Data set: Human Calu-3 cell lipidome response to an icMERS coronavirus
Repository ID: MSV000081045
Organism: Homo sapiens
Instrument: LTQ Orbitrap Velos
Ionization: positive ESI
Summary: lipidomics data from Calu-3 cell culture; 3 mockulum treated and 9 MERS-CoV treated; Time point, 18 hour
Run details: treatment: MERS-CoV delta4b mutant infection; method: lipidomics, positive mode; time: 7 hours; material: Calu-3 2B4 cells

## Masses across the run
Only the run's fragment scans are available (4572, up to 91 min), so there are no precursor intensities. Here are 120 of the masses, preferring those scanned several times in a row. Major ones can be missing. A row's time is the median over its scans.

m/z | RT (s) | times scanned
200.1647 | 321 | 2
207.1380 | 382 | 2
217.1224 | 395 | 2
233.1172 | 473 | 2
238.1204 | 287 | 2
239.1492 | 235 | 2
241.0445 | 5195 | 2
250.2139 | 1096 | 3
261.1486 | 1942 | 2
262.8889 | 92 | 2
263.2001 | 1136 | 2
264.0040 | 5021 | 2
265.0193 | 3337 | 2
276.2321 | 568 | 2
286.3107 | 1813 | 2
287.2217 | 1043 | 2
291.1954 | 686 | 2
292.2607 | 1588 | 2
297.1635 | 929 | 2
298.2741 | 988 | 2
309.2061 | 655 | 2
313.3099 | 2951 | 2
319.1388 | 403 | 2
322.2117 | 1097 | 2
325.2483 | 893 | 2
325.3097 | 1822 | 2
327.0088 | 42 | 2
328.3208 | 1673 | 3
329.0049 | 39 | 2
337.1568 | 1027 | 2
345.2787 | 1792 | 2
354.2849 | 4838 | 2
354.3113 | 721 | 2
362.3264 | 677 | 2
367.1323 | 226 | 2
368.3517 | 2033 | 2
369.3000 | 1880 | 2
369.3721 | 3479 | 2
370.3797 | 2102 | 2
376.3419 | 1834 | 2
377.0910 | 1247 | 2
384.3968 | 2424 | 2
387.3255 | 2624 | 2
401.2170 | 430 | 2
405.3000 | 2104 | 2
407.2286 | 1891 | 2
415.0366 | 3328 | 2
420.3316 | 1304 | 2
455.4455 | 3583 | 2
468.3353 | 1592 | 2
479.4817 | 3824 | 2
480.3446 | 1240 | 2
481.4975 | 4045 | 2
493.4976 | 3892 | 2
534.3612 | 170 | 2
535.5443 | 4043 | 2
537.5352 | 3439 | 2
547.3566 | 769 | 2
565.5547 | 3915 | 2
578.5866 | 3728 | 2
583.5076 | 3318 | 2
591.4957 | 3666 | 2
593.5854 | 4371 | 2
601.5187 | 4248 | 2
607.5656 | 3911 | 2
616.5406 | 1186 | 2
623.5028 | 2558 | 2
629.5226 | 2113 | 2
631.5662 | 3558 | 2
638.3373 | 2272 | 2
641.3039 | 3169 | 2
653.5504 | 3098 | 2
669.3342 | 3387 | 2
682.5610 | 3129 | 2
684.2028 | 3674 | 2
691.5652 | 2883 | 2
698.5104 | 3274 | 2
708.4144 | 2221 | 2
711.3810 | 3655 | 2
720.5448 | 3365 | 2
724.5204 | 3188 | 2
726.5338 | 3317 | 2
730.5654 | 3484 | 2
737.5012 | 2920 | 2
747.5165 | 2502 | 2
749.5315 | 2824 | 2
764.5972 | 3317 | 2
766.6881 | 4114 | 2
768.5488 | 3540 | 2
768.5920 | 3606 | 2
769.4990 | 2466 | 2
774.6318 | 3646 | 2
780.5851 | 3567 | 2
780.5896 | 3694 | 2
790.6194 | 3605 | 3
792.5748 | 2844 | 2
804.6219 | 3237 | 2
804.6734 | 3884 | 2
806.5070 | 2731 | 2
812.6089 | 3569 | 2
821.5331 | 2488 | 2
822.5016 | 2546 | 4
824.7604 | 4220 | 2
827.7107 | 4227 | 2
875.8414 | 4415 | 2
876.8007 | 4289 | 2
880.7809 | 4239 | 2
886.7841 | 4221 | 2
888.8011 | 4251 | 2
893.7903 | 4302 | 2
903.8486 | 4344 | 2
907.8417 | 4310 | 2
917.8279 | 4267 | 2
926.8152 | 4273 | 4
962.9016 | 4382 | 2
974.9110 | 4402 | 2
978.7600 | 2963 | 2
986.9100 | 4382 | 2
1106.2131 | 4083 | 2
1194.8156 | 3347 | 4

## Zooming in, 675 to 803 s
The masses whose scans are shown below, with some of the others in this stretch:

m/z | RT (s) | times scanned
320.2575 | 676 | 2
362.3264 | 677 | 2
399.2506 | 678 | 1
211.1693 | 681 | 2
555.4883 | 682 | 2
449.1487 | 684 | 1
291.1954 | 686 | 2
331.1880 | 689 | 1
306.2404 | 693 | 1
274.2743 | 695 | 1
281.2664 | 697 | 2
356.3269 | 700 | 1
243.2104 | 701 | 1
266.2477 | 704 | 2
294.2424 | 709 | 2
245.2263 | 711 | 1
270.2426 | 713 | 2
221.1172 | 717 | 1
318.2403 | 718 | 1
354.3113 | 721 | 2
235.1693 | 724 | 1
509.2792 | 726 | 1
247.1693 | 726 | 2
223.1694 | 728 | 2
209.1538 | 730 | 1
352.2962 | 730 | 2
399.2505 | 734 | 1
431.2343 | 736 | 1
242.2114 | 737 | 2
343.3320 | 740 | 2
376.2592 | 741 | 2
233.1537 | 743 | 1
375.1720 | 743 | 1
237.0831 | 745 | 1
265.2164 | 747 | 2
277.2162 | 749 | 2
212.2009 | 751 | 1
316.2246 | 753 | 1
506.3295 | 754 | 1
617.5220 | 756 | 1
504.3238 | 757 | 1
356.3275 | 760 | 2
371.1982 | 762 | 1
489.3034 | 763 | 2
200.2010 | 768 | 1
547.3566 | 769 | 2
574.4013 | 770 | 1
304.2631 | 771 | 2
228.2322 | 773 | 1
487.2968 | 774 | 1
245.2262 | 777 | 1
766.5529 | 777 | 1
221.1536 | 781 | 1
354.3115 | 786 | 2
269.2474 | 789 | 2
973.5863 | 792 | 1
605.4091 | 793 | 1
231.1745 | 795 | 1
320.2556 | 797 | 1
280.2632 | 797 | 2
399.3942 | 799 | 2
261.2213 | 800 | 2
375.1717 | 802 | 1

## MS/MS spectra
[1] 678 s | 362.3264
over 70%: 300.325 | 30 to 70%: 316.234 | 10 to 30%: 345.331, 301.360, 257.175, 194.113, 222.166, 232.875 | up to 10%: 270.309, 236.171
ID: Best ion formula, uncertain: C20H44NO4+.

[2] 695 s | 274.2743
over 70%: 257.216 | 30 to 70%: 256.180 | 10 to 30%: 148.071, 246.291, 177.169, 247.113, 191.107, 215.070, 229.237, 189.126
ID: Best ion formula, uncertain: C16H36NO2+.

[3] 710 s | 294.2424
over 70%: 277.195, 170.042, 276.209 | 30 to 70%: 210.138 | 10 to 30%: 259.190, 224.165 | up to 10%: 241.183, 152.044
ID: Best ion formula, uncertain: C18H32NO2+. Much of the strong signal is not assigned to this ion.

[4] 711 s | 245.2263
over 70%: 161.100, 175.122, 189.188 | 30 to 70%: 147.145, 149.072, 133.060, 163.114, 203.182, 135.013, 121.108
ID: Ion formula C18H29+; adduct and structure open. This scan alone may not settle the call. Much of the strong signal is not assigned to this ion.

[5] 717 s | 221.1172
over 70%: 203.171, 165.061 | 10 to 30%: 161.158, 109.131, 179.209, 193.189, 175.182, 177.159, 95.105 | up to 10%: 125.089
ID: Ion formula C13H17O3+; adduct and structure open. Possibly formed in the source. Much of the strong signal is not assigned to this ion.

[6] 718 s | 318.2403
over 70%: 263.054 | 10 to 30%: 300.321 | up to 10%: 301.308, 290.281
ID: Ion formula C18H33NNaO2+; adduct and structure open. This ion alone may not settle the call.

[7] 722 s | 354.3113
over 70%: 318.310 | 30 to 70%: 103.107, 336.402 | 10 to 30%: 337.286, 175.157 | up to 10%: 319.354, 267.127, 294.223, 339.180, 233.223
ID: Reads as siloxane background ion. This scan alone may not settle the call.

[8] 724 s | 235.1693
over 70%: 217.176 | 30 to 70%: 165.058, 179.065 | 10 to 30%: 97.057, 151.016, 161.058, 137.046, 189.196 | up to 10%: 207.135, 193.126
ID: Ion formula C15H23O2+; adduct and structure open. This scan alone may not settle the call. Much of the strong signal is not assigned to this ion.

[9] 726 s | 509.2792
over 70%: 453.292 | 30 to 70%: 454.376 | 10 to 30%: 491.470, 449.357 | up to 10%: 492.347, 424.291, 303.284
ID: Ion C29H43NaO4P+, likely [M+Na]+ of C29H43O4P; structure open. Likely class: Organic phosphoric acids and derivatives. This ion alone may not settle the call.

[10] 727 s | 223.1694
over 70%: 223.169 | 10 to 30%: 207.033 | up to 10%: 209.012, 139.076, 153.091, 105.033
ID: Reads as siloxane background ion.

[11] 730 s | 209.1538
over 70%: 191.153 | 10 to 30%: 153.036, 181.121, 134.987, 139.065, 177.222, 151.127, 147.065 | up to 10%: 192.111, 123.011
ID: Best ion formula, uncertain: C13H21O2+. This scan alone may not settle the call. Much of the strong signal is not assigned to this ion.

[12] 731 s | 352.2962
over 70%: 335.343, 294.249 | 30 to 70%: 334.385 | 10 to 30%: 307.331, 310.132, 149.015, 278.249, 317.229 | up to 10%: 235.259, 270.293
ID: Best ion formula, uncertain: C20H38N3O2+. This scan alone may not settle the call. Much of the strong signal is not assigned to this ion.

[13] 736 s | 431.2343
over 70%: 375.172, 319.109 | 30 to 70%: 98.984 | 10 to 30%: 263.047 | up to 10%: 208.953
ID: Mass differences fit C4H8 to 375.172. Candidate ion formulas, none certain: C25H36O4P+ 0.46.

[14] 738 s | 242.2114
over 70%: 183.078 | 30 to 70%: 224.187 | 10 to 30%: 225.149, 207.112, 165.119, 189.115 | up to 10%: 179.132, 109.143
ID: Best ion formula, uncertain: C14H28NO2+. Much of the strong signal is not assigned to this ion.

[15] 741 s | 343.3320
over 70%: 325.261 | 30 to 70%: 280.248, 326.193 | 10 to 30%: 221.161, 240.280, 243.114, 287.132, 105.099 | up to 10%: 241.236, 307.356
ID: Best ion formula, uncertain: C20H43N2O2+. This scan alone may not settle the call. Much of the strong signal is not assigned to this ion.

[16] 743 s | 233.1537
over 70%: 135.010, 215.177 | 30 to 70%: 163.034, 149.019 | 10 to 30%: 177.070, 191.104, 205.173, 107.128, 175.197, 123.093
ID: Ion formula C15H21O2+; adduct and structure open. This scan alone may not settle the call. Much of the strong signal is not assigned to this ion.

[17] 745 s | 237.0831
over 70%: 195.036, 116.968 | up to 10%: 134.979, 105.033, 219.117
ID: Reads as inorganic or metal-containing ion.

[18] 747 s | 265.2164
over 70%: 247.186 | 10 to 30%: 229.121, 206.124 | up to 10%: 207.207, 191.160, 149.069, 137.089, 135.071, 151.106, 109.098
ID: Best ion formula, uncertain: C17H29O2+. Possibly formed in the source. Much of the strong signal is not assigned to this ion.

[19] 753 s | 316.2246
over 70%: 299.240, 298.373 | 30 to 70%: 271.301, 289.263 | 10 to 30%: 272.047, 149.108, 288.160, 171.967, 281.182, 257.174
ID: Best ion formula, uncertain: C18H31NNaO2+. This ion alone may not settle the call.

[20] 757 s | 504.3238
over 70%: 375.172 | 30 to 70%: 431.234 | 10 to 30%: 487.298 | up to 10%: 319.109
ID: Best ion formula, uncertain: C29H47NO4P+.
Assigned peaks:
487.298 = C29H44O4P+ loss of NH3
431.234 = C25H36O4P+ loss of C4H11N
375.172 = C21H28O4P+
319.109 = C17H20O4P+
Possible structures for C29H43O4P [M+NH4]+ (probability):
CC(C)(C)c1cc2c(c(C(C)(C)C)c1)OP(=O)(O)Oc1c(cc(C(C)(C)C)cc1C(C)(C)C)C2 0.47
none of these 0.53

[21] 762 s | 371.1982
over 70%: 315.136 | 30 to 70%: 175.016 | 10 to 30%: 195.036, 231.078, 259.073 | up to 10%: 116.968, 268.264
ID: Mass differences fit C4H8 to 315.136. Candidate ion formulas, none certain: C19H32O5P+ 0.36.

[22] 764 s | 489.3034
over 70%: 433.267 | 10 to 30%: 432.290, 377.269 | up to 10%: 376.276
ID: Best ion formula, uncertain: C29H44O4P+. What was isolated is the M+2 isotope of that ion.

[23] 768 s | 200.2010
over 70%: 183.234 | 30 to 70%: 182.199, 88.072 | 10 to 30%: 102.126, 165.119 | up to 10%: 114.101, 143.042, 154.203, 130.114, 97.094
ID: Best ion formula, uncertain: C12H26NO+. Much of the strong signal is not assigned to this ion.

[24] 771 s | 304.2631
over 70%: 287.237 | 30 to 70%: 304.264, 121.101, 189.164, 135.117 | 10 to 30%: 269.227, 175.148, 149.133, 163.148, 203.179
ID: Ion C20H34NO+, likely [M+H]+ of C20H33NO; structure open. Likely class: Fatty Acyls.
Assigned peaks:
304.264 = C20H34NO+ precursor
287.237 = C20H31O+ loss of NH3
269.227 = C20H29+ loss of H2O + NH3
203.179 = C15H23+
189.164 = C14H21+
175.148 = C13H19+
163.148 = C12H19+
149.133 = C11H17+
135.117 = C10H15+
121.101 = C9H13+

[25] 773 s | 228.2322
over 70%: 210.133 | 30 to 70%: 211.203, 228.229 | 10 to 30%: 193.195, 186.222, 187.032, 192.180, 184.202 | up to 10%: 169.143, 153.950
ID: Mass differences fit H2O + NH3 to 193.195, C2H2O to 186.222.

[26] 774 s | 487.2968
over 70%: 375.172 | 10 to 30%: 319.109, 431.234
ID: Tentatively CC(C)(C)c1cc2c(c(C(C)(C)C)c1)OP(=O)(O)Oc1c(cc(C(C)(C)C)cc1C(C)(C)C)C2 (C29H43O4P, [M+H]+). Likely class: Organic phosphoric acids and derivatives.
Assigned peaks:
431.234 = C25H36O4P+ loss of C4H8
375.172 = C21H28O4P+
319.109 = C17H20O4P+
Possible structures for C29H43O4P [M+H]+ (probability):
CC(C)(C)c1cc2c(c(C(C)(C)C)c1)OP(=O)(O)Oc1c(cc(C(C)(C)C)cc1C(C)(C)C)C2 0.54
CC(C)(C)c1ccc2c(C(C)(C)C)c1Cc1c(C(C)(C)C)ccc(c1C(C)(C)C)OP(=O)(O)O2 0.04
COP1(=O)Oc2c(cc(C(C)(C)C)cc2C(C)(C)C)-c2cc(C(C)(C)C)cc(C(C)(C)C)c2O1 0.04
CC(C)(C)c1cc2c(c(C(C)(C)C)c1)Cc1c(cc(C(C)(C)C)cc1C(C)(C)C)OP(=O)(O)O2 0.04
none of these 0.34

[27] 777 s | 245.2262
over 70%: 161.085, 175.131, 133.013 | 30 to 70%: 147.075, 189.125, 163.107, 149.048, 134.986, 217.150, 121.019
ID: Ion formula C18H29+; adduct and structure open. This scan alone may not settle the call. Much of the strong signal is not assigned to this ion.

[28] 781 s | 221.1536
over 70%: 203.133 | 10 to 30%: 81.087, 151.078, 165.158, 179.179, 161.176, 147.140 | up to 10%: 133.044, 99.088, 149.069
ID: Ion formula C14H21O2+; adduct and structure open. This scan alone may not settle the call. Much of the strong signal is not assigned to this ion.

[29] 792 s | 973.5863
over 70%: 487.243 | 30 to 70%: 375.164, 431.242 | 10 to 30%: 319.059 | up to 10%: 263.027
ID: Best ion formula, uncertain: C58H87O8P2+. This ion alone may not settle the call.
Assigned peaks:
487.243 = C38H31+
319.059 = C19H11O5+

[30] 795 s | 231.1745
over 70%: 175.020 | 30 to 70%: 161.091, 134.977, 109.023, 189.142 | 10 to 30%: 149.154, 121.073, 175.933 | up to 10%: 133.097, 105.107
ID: Ion formula C16H23O+; adduct and structure open. This scan alone may not settle the call. Much of the strong signal is not assigned to this ion.

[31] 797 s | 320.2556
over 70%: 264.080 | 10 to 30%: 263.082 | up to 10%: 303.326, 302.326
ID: Ion formula C18H35NNaO2+; adduct and structure open. This ion alone may not settle the call.

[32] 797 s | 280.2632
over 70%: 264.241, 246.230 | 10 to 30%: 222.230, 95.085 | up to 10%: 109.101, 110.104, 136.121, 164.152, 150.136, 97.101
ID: Ion formula C18H34NO+; adduct and structure open. This scan alone may not settle the call. Much of the strong signal is not assigned to this ion.

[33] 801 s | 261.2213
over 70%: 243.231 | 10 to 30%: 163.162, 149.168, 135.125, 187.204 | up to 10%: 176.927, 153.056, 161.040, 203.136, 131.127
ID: Ion formula C18H29O+; adduct and structure open. This scan alone may not settle the call. Much of the strong signal is not assigned to this ion.

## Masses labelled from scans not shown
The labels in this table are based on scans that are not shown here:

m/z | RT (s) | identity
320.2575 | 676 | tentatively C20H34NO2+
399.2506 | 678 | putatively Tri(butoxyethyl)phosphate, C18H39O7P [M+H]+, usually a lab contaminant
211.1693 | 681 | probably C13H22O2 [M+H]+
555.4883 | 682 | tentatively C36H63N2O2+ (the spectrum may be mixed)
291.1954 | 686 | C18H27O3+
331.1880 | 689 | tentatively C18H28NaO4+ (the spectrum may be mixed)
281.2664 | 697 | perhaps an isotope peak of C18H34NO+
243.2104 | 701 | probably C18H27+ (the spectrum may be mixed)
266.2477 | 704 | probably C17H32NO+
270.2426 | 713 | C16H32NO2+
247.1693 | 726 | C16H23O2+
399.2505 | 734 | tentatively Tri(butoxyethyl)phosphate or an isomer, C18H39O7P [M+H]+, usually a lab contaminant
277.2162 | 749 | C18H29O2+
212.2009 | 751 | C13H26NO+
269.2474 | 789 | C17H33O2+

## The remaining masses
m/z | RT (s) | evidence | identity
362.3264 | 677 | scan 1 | tentatively C20H44NO4+
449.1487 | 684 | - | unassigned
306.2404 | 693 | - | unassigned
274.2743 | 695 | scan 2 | tentatively C16H36NO2+
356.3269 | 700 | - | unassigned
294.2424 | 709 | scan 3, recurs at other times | tentatively C18H32NO2+ (the spectrum may be mixed) (perhaps background, or a peak's tail)
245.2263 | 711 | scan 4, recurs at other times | probably C18H29+ (the spectrum may be mixed) (perhaps background, or a peak's tail)
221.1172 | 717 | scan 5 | probably C13H17O3+ (the spectrum may be mixed)
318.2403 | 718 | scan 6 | probably C18H33NNaO2+
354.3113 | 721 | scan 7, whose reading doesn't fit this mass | unassigned
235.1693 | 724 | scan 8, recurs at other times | probably C15H23O2+ (the spectrum may be mixed) (perhaps background, or a peak's tail)
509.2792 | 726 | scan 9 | probably C29H43O4P [M+Na]+
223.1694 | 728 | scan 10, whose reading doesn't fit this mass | unassigned
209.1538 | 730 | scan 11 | tentatively C13H21O2+ (the spectrum may be mixed)
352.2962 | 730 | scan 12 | tentatively C20H38N3O2+ (the spectrum may be mixed)
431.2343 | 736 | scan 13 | unassigned
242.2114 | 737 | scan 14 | tentatively C14H28NO2+ (the spectrum may be mixed)
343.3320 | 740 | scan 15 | tentatively C20H43N2O2+ (the spectrum may be mixed)
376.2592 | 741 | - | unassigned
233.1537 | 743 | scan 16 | probably C15H21O2+ (the spectrum may be mixed)
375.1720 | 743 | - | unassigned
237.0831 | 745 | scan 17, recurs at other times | probably an inorganic or metal-containing ion (perhaps background, or a peak's tail)
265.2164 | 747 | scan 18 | tentatively C17H29O2+ (the spectrum may be mixed)
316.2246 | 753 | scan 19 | tentatively C18H31NNaO2+
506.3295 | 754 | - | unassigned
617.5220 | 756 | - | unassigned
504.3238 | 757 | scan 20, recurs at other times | tentatively C29H47NO4P+ (perhaps background, or a peak's tail)
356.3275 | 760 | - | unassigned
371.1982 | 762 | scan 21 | unassigned
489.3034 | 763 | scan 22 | perhaps an isotope peak of C29H44O4P+
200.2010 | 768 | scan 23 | tentatively C12H26NO+ (the spectrum may be mixed)
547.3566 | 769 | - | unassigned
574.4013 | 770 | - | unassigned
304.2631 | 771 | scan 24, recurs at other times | probably C20H33NO [M+H]+ (perhaps background, or a peak's tail)
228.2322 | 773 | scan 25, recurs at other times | unassigned (perhaps background, or a peak's tail)
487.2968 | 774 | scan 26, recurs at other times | tentatively CC(C)(C)c1cc2c(c(C(C)(C)C)c1)OP(=O)(O)Oc1c(cc(C(C)(C)C)cc1C(C)(C)C)C2, C29H43O4P [M+H]+, usually a lab contaminant (perhaps background, or a peak's tail)
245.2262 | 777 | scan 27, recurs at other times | probably C18H29+ (the spectrum may be mixed) (perhaps background, or a peak's tail)
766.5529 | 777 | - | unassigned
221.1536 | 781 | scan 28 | probably C14H21O2+ (the spectrum may be mixed)
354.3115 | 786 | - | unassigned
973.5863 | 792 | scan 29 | tentatively C58H87O8P2+
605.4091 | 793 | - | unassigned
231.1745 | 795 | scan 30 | probably C16H23O+ (the spectrum may be mixed)
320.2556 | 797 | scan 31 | probably C18H35NNaO2+
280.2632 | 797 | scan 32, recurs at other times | probably C18H34NO+ (the spectrum may be mixed) (perhaps background, or a peak's tail)
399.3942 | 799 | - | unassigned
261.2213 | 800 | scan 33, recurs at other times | probably C18H29O+ (the spectrum may be mixed) (perhaps background, or a peak's tail)
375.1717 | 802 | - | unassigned